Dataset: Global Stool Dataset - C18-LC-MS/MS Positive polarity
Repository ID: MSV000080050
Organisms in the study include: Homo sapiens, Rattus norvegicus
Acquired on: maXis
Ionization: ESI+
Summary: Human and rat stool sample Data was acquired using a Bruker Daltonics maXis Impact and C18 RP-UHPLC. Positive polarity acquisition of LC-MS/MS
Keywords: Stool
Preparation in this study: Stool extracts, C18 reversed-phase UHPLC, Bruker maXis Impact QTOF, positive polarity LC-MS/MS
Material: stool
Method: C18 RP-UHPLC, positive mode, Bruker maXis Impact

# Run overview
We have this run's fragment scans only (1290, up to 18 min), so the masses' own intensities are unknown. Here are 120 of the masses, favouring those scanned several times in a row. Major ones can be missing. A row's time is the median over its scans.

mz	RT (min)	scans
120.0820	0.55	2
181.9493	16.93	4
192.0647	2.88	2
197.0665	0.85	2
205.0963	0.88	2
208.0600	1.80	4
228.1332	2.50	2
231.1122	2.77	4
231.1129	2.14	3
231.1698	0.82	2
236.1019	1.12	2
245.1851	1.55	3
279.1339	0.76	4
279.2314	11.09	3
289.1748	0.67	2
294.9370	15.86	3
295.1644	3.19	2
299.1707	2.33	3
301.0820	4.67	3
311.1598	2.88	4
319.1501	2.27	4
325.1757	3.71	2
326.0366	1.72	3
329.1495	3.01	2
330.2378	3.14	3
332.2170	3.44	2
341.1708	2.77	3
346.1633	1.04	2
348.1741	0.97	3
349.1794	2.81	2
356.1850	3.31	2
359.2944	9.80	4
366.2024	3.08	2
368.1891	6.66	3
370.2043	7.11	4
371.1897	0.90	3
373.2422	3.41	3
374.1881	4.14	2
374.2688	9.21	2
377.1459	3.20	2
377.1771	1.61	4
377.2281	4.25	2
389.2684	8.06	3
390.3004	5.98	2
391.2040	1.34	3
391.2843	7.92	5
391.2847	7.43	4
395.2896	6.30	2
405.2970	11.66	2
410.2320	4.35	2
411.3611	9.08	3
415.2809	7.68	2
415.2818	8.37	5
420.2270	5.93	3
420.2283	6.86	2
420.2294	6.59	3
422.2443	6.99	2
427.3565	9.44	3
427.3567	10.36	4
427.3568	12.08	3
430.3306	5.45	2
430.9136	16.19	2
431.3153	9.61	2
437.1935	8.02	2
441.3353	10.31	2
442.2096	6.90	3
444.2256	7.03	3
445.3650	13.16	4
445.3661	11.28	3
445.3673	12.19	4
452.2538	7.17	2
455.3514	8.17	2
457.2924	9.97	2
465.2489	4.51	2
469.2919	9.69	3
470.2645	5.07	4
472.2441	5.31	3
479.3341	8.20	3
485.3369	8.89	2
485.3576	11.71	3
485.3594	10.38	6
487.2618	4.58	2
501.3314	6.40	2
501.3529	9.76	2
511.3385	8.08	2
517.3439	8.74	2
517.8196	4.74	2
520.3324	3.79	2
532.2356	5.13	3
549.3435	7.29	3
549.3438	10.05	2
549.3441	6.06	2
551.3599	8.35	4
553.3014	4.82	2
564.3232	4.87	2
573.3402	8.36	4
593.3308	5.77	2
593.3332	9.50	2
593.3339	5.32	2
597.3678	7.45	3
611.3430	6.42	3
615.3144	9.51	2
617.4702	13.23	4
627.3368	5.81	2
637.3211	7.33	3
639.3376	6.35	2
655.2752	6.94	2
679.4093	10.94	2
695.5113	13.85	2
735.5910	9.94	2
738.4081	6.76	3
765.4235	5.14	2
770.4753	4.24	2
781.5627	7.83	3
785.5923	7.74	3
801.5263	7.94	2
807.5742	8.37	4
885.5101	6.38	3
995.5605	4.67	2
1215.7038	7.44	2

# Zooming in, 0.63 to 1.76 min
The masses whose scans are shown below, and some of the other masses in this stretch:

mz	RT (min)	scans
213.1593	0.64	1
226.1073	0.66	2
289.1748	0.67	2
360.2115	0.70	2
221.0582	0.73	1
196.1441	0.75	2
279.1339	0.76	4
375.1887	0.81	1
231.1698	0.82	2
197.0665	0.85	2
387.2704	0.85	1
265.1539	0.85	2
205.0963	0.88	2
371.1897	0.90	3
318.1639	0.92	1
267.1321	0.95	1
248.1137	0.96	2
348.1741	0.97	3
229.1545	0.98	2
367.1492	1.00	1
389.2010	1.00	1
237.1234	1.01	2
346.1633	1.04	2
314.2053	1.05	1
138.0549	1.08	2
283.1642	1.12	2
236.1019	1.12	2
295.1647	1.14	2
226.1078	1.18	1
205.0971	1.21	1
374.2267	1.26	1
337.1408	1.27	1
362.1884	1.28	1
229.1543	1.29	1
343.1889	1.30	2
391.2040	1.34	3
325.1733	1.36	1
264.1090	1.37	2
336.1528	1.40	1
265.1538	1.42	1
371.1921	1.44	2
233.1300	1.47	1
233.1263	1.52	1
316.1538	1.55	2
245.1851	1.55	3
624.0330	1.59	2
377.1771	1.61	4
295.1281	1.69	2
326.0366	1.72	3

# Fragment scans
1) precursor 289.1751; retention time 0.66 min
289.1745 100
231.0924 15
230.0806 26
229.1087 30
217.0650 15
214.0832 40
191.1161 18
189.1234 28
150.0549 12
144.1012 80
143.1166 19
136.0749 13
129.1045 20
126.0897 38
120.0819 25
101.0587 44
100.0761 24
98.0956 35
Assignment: Losses from the precursor: C6H10O4 to 143.1166. Fragments with one fitting formula: 100.0761 C5H10NO+, 98.0956 C6H12N+.

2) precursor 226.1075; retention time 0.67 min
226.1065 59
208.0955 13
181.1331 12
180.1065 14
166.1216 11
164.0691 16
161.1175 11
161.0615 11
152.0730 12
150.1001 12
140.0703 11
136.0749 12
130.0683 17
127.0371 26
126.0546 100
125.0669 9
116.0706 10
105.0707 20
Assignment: Ion C11H16NO4+, likely [M+H]+ of C11H15NO4; structure open. (p = 0.77).
Annotated peaks:
m/z 226.1065 C11H16NO4+ (precursor)
m/z 208.0955 C11H14NO3+ (H2O lost)
m/z 164.0691 C9H10NO2+ (C2H6O2 lost)
m/z 140.0703 C7H10NO2+ (C4H6O2 lost)
m/z 136.0749 C8H10NO+ (C3H6O3 lost)
m/z 126.0546 C6H8NO2+ (C5H8O2 lost)
m/z 116.0706 C5H10NO2+ (C6H6O2 lost)
m/z 105.0707 C8H9+ (C3H7NO4 lost)

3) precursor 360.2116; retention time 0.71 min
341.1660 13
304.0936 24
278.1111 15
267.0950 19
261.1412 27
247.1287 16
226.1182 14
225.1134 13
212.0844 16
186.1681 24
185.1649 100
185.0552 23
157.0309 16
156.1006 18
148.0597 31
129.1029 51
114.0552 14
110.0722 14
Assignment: Tentative composition C16H30N3O6+. This scan alone may not settle the call. (p = 0.71).
Annotated peaks:
m/z 247.1287 C10H19N2O5+ (C6H11NO lost)
m/z 226.1182 C10H16N3O3+ (C6H14O3 lost)
m/z 225.1134 C15H15NO+•
m/z 185.1649 C10H21N2O+ (C6H9NO5 lost)
m/z 185.0552 C7H9N2O4+ (C9H21NO2 lost)
m/z 156.1006 C8H14NO2+
m/z 148.0597 C5H10NO4+
m/z 129.1029 C6H13N2O+
m/z 114.0552 C5H8NO2+

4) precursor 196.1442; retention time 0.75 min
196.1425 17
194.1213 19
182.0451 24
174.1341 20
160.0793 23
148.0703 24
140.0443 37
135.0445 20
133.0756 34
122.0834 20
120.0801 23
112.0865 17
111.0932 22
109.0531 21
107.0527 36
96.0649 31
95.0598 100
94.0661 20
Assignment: Tentative composition C10H18N3O+. This scan alone may not settle the call. Much of the strong signal is not assigned to this ion.

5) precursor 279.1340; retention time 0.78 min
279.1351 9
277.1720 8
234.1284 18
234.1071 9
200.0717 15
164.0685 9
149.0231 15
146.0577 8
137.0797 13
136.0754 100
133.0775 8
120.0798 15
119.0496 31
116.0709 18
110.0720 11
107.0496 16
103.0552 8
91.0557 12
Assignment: Ion C14H19N2O4+, likely [M+H]+ of C14H18N2O4; structure open. (p = 0.75). Likely class: Carboxylic acids and derivatives. This scan alone may not settle the call.
Annotated peaks:
m/z 279.1351 C14H19N2O4+ (precursor)
m/z 200.0717 C12H10NO2+
m/z 149.0231 C8H5O3+ (C6H14N2O lost)
m/z 136.0754 C8H10NO+ (C6H9NO3 lost)
m/z 120.0798 C8H10N+ (C6H9NO4 lost)
m/z 119.0496 C8H7O+ (C6H12N2O3 lost)
m/z 116.0709 C5H10NO2+ (C9H9NO2 lost)
m/z 107.0496 C7H7O+ (C7H12N2O3 lost)
m/z 103.0552 C8H7+ (C6H12N2O4 lost)

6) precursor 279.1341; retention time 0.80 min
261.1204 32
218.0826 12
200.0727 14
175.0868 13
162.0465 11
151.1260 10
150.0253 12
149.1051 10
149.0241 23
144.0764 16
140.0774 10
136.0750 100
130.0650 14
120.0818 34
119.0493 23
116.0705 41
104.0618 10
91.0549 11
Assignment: Ion C14H19N2O4+, likely [M+H]+ of C14H18N2O4; structure open. This scan alone may not settle the call. (p = 0.75).
Annotated peaks:
m/z 175.0868 C10H11N2O+ (C4H8O3 lost)
m/z 149.0241 C8H5O3+ (C6H14N2O lost)
m/z 136.0750 C8H10NO+ (C6H9NO3 lost)
m/z 130.0650 C9H8N+ (C5H11NO4 lost)
m/z 119.0493 C8H7O+ (C6H12N2O3 lost)
m/z 116.0705 C5H10NO2+ (C9H9NO2 lost)
m/z 104.0618 C8H8+•
m/z 91.0549 C7H7+ (C7H12N2O4 lost)

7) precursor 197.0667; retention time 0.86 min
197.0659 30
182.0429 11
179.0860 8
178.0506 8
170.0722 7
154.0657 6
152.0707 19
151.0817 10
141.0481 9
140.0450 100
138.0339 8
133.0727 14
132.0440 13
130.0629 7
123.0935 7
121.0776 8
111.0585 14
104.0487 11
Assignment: Ion C7H9N4O3+, likely [M+H]+ of C7H8N4O3; structure open. (p = 0.81).
Annotated peaks:
m/z 197.0659 C7H9N4O3+ (precursor)
m/z 182.0429 C6H6N4O3+•
m/z 140.0450 C5H6N3O2+ (C2H3NO lost)
Possible structures for C7H8N4O3 [M+H]+ (probability):
1,9-dimethyluric acid, Cn1c(=O)[nH]c2c([nH]c(=O)n2C)c1=O (6%)
1,7-dimethyluric acid, Cn1c(=O)[nH]c2[nH]c(=O)n(C)c2c1=O (5%)
something else (89%)

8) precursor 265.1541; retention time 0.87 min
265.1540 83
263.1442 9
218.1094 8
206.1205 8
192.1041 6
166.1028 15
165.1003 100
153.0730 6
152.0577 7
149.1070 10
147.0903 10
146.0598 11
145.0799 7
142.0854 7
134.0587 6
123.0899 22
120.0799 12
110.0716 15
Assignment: Ion C14H21N2O3+, likely [M+H]+ of C14H20N2O3; structure open.

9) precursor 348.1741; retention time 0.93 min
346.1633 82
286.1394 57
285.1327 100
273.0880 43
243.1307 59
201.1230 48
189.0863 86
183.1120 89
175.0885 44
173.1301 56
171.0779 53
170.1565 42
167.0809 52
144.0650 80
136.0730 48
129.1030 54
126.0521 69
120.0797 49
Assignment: Ion C14H26N3O7+, likely [M+H]+ of C14H25N3O7; structure open. (p = 0.85).
Annotated peaks:
m/z 286.1394 C12H20N3O5+ (C2H6O2 lost)
m/z 201.1230 C9H17N2O3+ (C5H9NO4 lost)
m/z 189.0863 C7H13N2O4+ (C7H13NO3 lost)
m/z 183.1120 C9H15N2O2+ (C5H11NO5 lost)
m/z 171.0779 C10H9N3+•
m/z 167.0809 C8H11N2O2+ (C6H15NO5 lost)
m/z 144.0650 C6H10NO3+
m/z 129.1030 C6H13N2O+
m/z 120.0797 C8H10N+
Possible structures for C14H25N3O7 [M+H]+ (probability):
Ser-Glu-Ile, CCC(C)C(NC(=O)C(CCC(=O)O)NC(=O)C(N)CO)C(=O)O (8%)
Ser-Glu-Leu, CC(C)CC(NC(=O)C(CCC(=O)O)NC(=O)C(N)CO)C(=O)O (3%)
something else (89%)

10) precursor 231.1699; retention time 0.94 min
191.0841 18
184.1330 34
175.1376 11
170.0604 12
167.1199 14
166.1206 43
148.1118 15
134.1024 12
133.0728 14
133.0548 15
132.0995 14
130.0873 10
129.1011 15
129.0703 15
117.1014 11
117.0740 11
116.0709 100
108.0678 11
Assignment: Tentative composition C11H23N2O3+.

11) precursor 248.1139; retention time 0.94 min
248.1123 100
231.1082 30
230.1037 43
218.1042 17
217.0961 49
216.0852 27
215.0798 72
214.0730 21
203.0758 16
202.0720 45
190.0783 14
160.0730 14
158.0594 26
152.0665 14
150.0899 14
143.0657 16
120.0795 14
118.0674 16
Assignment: Ion C11H14N5O2+, likely [M+H]+ of C11H13N5O2; structure open. This scan alone may not settle the call. (p = 0.72).
Annotated peaks:
m/z 248.1123 C11H14N5O2+ (precursor)
m/z 230.1037 C11H12N5O+ (H2O lost)
m/z 218.1042 C10H12N5O+ (CH2O lost)
m/z 217.0961 C10H11N5O+•
m/z 215.0798 C10H9N5O+•
m/z 214.0730 C10H8N5O+
m/z 202.0720 C9H8N5O+ (C2H6O lost)
m/z 160.0730 C8H8N4+•
m/z 120.0795 C8H10N+ (C3H4N4O2 lost)
Possible structures for C11H13N5O2 [M+H]+ (probability):
CC(CO)c1cn2c3nc[nH]c3c(=O)n(C)c2n1 (in silico) (12%)
something else (88%)

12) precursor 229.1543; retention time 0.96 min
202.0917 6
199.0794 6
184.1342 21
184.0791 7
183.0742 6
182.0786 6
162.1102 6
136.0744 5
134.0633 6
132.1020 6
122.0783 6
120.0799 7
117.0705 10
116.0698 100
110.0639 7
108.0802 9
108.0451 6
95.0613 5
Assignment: Ion C11H21N2O3+, likely [M+H]+ of C11H20N2O3; structure open. (p = 0.84).
Annotated peaks:
m/z 184.1342 C10H18NO2+ (CH3NO lost)
m/z 136.0744 C8H10NO+
m/z 132.1020 C6H14NO2+ (C5H7NO lost)
m/z 120.0799 C8H10N+
m/z 116.0698 C5H10NO2+ (C6H11NO lost)
m/z 108.0802 C7H10N+ (C4H11NO3 lost)
m/z 108.0451 C6H6NO+
m/z 95.0613 C5H7N2+ (C6H14O3 lost)

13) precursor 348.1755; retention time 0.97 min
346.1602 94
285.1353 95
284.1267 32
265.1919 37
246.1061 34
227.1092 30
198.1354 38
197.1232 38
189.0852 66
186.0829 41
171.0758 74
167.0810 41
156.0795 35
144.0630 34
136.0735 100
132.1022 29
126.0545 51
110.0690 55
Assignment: Ion C14H26N3O7+, likely [M+H]+ of C14H25N3O7; structure open. This scan alone may not settle the call. (p = 0.85).
Annotated peaks:
m/z 246.1061 C9H16N3O5+ (C5H10O2 lost)
m/z 189.0852 C7H13N2O4+ (C7H13NO3 lost)
m/z 171.0758 C7H11N2O3+ (C7H15NO4 lost)
m/z 167.0810 C8H11N2O2+ (C6H15NO5 lost)
m/z 156.0795 C11H10N+
m/z 132.1022 C6H14NO2+
m/z 126.0545 C6H8NO2+
Possible structures for C14H25N3O7 [M+H]+ (probability):
Ser-Glu-Ile, CCC(C)C(NC(=O)C(CCC(=O)O)NC(=O)C(N)CO)C(=O)O (7%)
Ser-Glu-Leu, CC(C)CC(NC(=O)C(CCC(=O)O)NC(=O)C(N)CO)C(=O)O (3%)
something else (90%)

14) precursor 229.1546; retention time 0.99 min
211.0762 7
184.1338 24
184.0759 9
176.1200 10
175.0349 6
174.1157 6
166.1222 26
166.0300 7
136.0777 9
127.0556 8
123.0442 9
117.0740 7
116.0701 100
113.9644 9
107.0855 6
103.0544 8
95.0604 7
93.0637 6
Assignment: Tentative composition C11H21N2O3+. (p = 0.55).
Annotated peaks:
m/z 184.1338 C10H18NO2+ (CH3NO lost)
m/z 166.1222 C10H16NO+ (CH5NO2 lost)
m/z 123.0442 C7H7O2+
m/z 116.0701 C5H10NO2+ (C6H11NO lost)
m/z 107.0855 C8H11+ (C3H10N2O3 lost)
m/z 103.0544 C8H7+
m/z 95.0604 C5H7N2+ (C6H14O3 lost)

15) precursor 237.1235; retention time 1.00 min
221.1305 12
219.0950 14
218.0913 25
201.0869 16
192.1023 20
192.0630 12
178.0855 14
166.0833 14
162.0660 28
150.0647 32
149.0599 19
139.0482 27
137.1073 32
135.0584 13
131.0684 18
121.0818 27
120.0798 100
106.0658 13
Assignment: Ion C12H17N2O3+, likely [M+H]+ of C12H16N2O3; structure open.

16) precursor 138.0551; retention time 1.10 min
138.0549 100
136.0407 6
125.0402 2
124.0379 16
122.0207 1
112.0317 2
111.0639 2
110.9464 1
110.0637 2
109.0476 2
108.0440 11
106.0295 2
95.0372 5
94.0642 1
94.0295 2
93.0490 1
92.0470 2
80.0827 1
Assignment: Composition C7H8NO2+; not identified further. (p = 0.99).
Annotated peaks:
m/z 138.0549 C7H8NO2+ (precursor)
m/z 124.0379 C6H6NO2+ (CH2 lost)
m/z 108.0440 C6H6NO+ (CH2O lost)
m/z 106.0295 C6H4NO+ (CH4O lost)
m/z 95.0372 C5H5NO+•
m/z 94.0642 C6H8N+ (CO2 lost)
m/z 94.0295 C5H4NO+ (C2H4O lost)

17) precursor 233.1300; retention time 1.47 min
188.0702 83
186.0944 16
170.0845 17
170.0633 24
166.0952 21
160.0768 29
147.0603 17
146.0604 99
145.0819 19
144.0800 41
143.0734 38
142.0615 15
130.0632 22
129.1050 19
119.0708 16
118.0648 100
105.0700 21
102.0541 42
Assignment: Tentative composition C13H17N2O2+. This scan alone may not settle the call.

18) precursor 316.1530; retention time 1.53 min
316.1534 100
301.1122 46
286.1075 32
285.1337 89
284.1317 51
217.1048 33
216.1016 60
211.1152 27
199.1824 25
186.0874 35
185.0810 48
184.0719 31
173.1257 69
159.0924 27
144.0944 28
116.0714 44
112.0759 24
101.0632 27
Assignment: Fragments with one fitting formula: 116.0714 C5H10NO2+.

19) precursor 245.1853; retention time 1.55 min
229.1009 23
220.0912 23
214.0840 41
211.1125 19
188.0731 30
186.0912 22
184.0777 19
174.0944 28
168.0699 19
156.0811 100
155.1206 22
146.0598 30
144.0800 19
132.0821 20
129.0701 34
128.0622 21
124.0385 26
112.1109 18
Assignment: Fragments with one fitting formula: 112.1109 C7H14N+.

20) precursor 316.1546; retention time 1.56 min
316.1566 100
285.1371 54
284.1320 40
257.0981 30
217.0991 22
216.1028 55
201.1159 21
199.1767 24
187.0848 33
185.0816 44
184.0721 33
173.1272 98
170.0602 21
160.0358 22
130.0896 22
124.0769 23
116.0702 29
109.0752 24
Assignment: Fragments with one fitting formula: 116.0702 C5H10NO2+, 109.0752 C6H9N2+.

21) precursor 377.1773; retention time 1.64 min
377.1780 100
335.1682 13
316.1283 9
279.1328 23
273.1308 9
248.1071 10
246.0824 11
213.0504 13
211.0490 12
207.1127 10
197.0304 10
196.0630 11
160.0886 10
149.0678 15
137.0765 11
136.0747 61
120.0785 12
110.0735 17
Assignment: Losses from the precursor: C2H2O to 335.1682.

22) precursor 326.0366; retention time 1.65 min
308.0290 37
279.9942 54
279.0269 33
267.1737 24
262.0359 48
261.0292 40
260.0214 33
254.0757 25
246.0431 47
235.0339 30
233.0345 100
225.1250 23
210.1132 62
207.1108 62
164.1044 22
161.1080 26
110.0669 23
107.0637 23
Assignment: [M+H]+ of C11H11N5O3S2, probably Urothion, CSc1c(C(O)CO)sc2nc3nc(N)[nH]c(=O)c3nc12.

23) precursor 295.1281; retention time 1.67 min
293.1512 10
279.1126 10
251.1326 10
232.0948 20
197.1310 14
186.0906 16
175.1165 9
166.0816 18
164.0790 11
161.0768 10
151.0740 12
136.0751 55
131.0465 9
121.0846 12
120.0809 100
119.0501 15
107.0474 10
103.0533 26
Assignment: [M+H]+ of C14H18N2O5; best candidate, uncertain: Glutamylphenylalanine, NC(CCC(=O)NC(Cc1ccccc1)C(=O)O)C(=O)O. (p = 0.56).
Annotated peaks:
m/z 232.0948 C13H14NO3+ (CH5NO2 lost)
m/z 186.0906 C12H12NO+ (C2H7NO4 lost)
m/z 151.0740 C9H11O2+ (C5H8N2O3 lost)
m/z 136.0751 C8H10NO+ (C6H9NO4 lost)
m/z 120.0809 C8H10N+ (C6H9NO5 lost)
m/z 103.0533 C8H7+ (C6H12N2O5 lost)
Possible structures for C14H18N2O5 [M+H]+ (probability):
Glutamylphenylalanine, NC(CCC(=O)NC(Cc1ccccc1)C(=O)O)C(=O)O (56%)
something else (44%)

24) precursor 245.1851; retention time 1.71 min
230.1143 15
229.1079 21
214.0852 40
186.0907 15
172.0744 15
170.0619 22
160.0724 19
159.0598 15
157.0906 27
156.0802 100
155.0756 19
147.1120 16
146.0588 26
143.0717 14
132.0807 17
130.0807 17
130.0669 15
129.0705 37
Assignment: Fragments with one fitting formula: 147.1120 C6H15N2O2+.

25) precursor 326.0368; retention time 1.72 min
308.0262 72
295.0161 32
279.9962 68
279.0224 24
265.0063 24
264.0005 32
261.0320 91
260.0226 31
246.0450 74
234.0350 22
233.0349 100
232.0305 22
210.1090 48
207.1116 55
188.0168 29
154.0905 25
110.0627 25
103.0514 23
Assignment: [M+H]+ of C11H11N5O3S2, probably Urothion, CSc1c(C(O)CO)sc2nc3nc(N)[nH]c(=O)c3nc12. (p = 0.73).
Annotated peaks:
m/z 308.0262 C11H10N5O2S2+ (H2O lost)
m/z 279.9962 C9H6N5O2S2+ (C2H6O lost)
m/z 279.0224 C10H9N5OS2+•
m/z 265.0063 C9H7N5OS2+•
m/z 264.0005 C9H6N5OS2+ (C2H6O2 lost)
m/z 261.0320 C10H7N5O2S+•
m/z 260.0226 C10H6N5O2S+
m/z 246.0450 C10H8N5OS+ (CH4O2S lost)
m/z 233.0349 C9H7N5OS+•
Possible structures for C11H11N5O3S2 [M+H]+ (probability):
Urothion, CSc1c(C(O)CO)sc2nc3nc(N)[nH]c(=O)c3nc12 (73%)
something else (27%)

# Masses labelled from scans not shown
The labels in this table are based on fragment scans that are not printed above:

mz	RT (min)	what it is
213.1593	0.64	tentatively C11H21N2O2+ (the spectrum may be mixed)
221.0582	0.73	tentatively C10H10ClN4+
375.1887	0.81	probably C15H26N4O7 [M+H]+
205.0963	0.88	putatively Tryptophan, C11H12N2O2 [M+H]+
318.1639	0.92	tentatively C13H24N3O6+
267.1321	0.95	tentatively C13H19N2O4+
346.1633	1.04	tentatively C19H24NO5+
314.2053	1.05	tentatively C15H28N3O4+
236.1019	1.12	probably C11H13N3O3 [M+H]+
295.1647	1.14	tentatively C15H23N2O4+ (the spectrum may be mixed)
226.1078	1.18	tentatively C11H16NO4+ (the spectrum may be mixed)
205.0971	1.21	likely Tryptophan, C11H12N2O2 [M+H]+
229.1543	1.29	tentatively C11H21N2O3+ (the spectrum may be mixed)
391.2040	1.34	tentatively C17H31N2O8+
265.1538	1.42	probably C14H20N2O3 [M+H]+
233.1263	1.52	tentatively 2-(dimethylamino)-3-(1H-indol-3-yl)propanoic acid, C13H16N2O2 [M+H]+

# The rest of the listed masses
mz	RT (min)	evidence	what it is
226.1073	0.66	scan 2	probably C11H15NO4 [M+H]+
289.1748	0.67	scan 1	not assigned
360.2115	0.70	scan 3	tentatively C16H30N3O6+
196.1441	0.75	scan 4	tentatively C10H18N3O+ (the spectrum may be mixed)
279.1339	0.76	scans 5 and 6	probably C14H18N2O4 [M+H]+
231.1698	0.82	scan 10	tentatively C11H23N2O3+
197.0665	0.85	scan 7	probably C7H8N4O3 [M+H]+
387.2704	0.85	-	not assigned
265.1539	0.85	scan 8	probably C14H20N2O3 [M+H]+
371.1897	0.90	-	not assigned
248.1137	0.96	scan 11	probably C11H13N5O2 [M+H]+
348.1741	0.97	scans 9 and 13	probably C14H25N3O7 [M+H]+
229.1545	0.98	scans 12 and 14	probably C11H20N2O3 [M+H]+
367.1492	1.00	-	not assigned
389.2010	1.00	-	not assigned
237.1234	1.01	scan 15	probably C12H16N2O3 [M+H]+
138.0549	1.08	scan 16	C7H8NO2+
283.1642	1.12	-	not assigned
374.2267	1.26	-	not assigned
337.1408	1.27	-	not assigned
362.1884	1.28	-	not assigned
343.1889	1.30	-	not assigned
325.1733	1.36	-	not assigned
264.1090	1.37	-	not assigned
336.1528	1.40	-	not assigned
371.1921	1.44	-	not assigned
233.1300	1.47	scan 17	tentatively C13H17N2O2+
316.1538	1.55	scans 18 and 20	not assigned
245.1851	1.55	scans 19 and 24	not assigned
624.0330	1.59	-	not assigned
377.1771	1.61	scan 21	not assigned
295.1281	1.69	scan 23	tentatively Glutamylphenylalanine, C14H18N2O5 [M+H]+
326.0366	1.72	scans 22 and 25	likely Urothion, C11H11N5O3S2 [M+H]+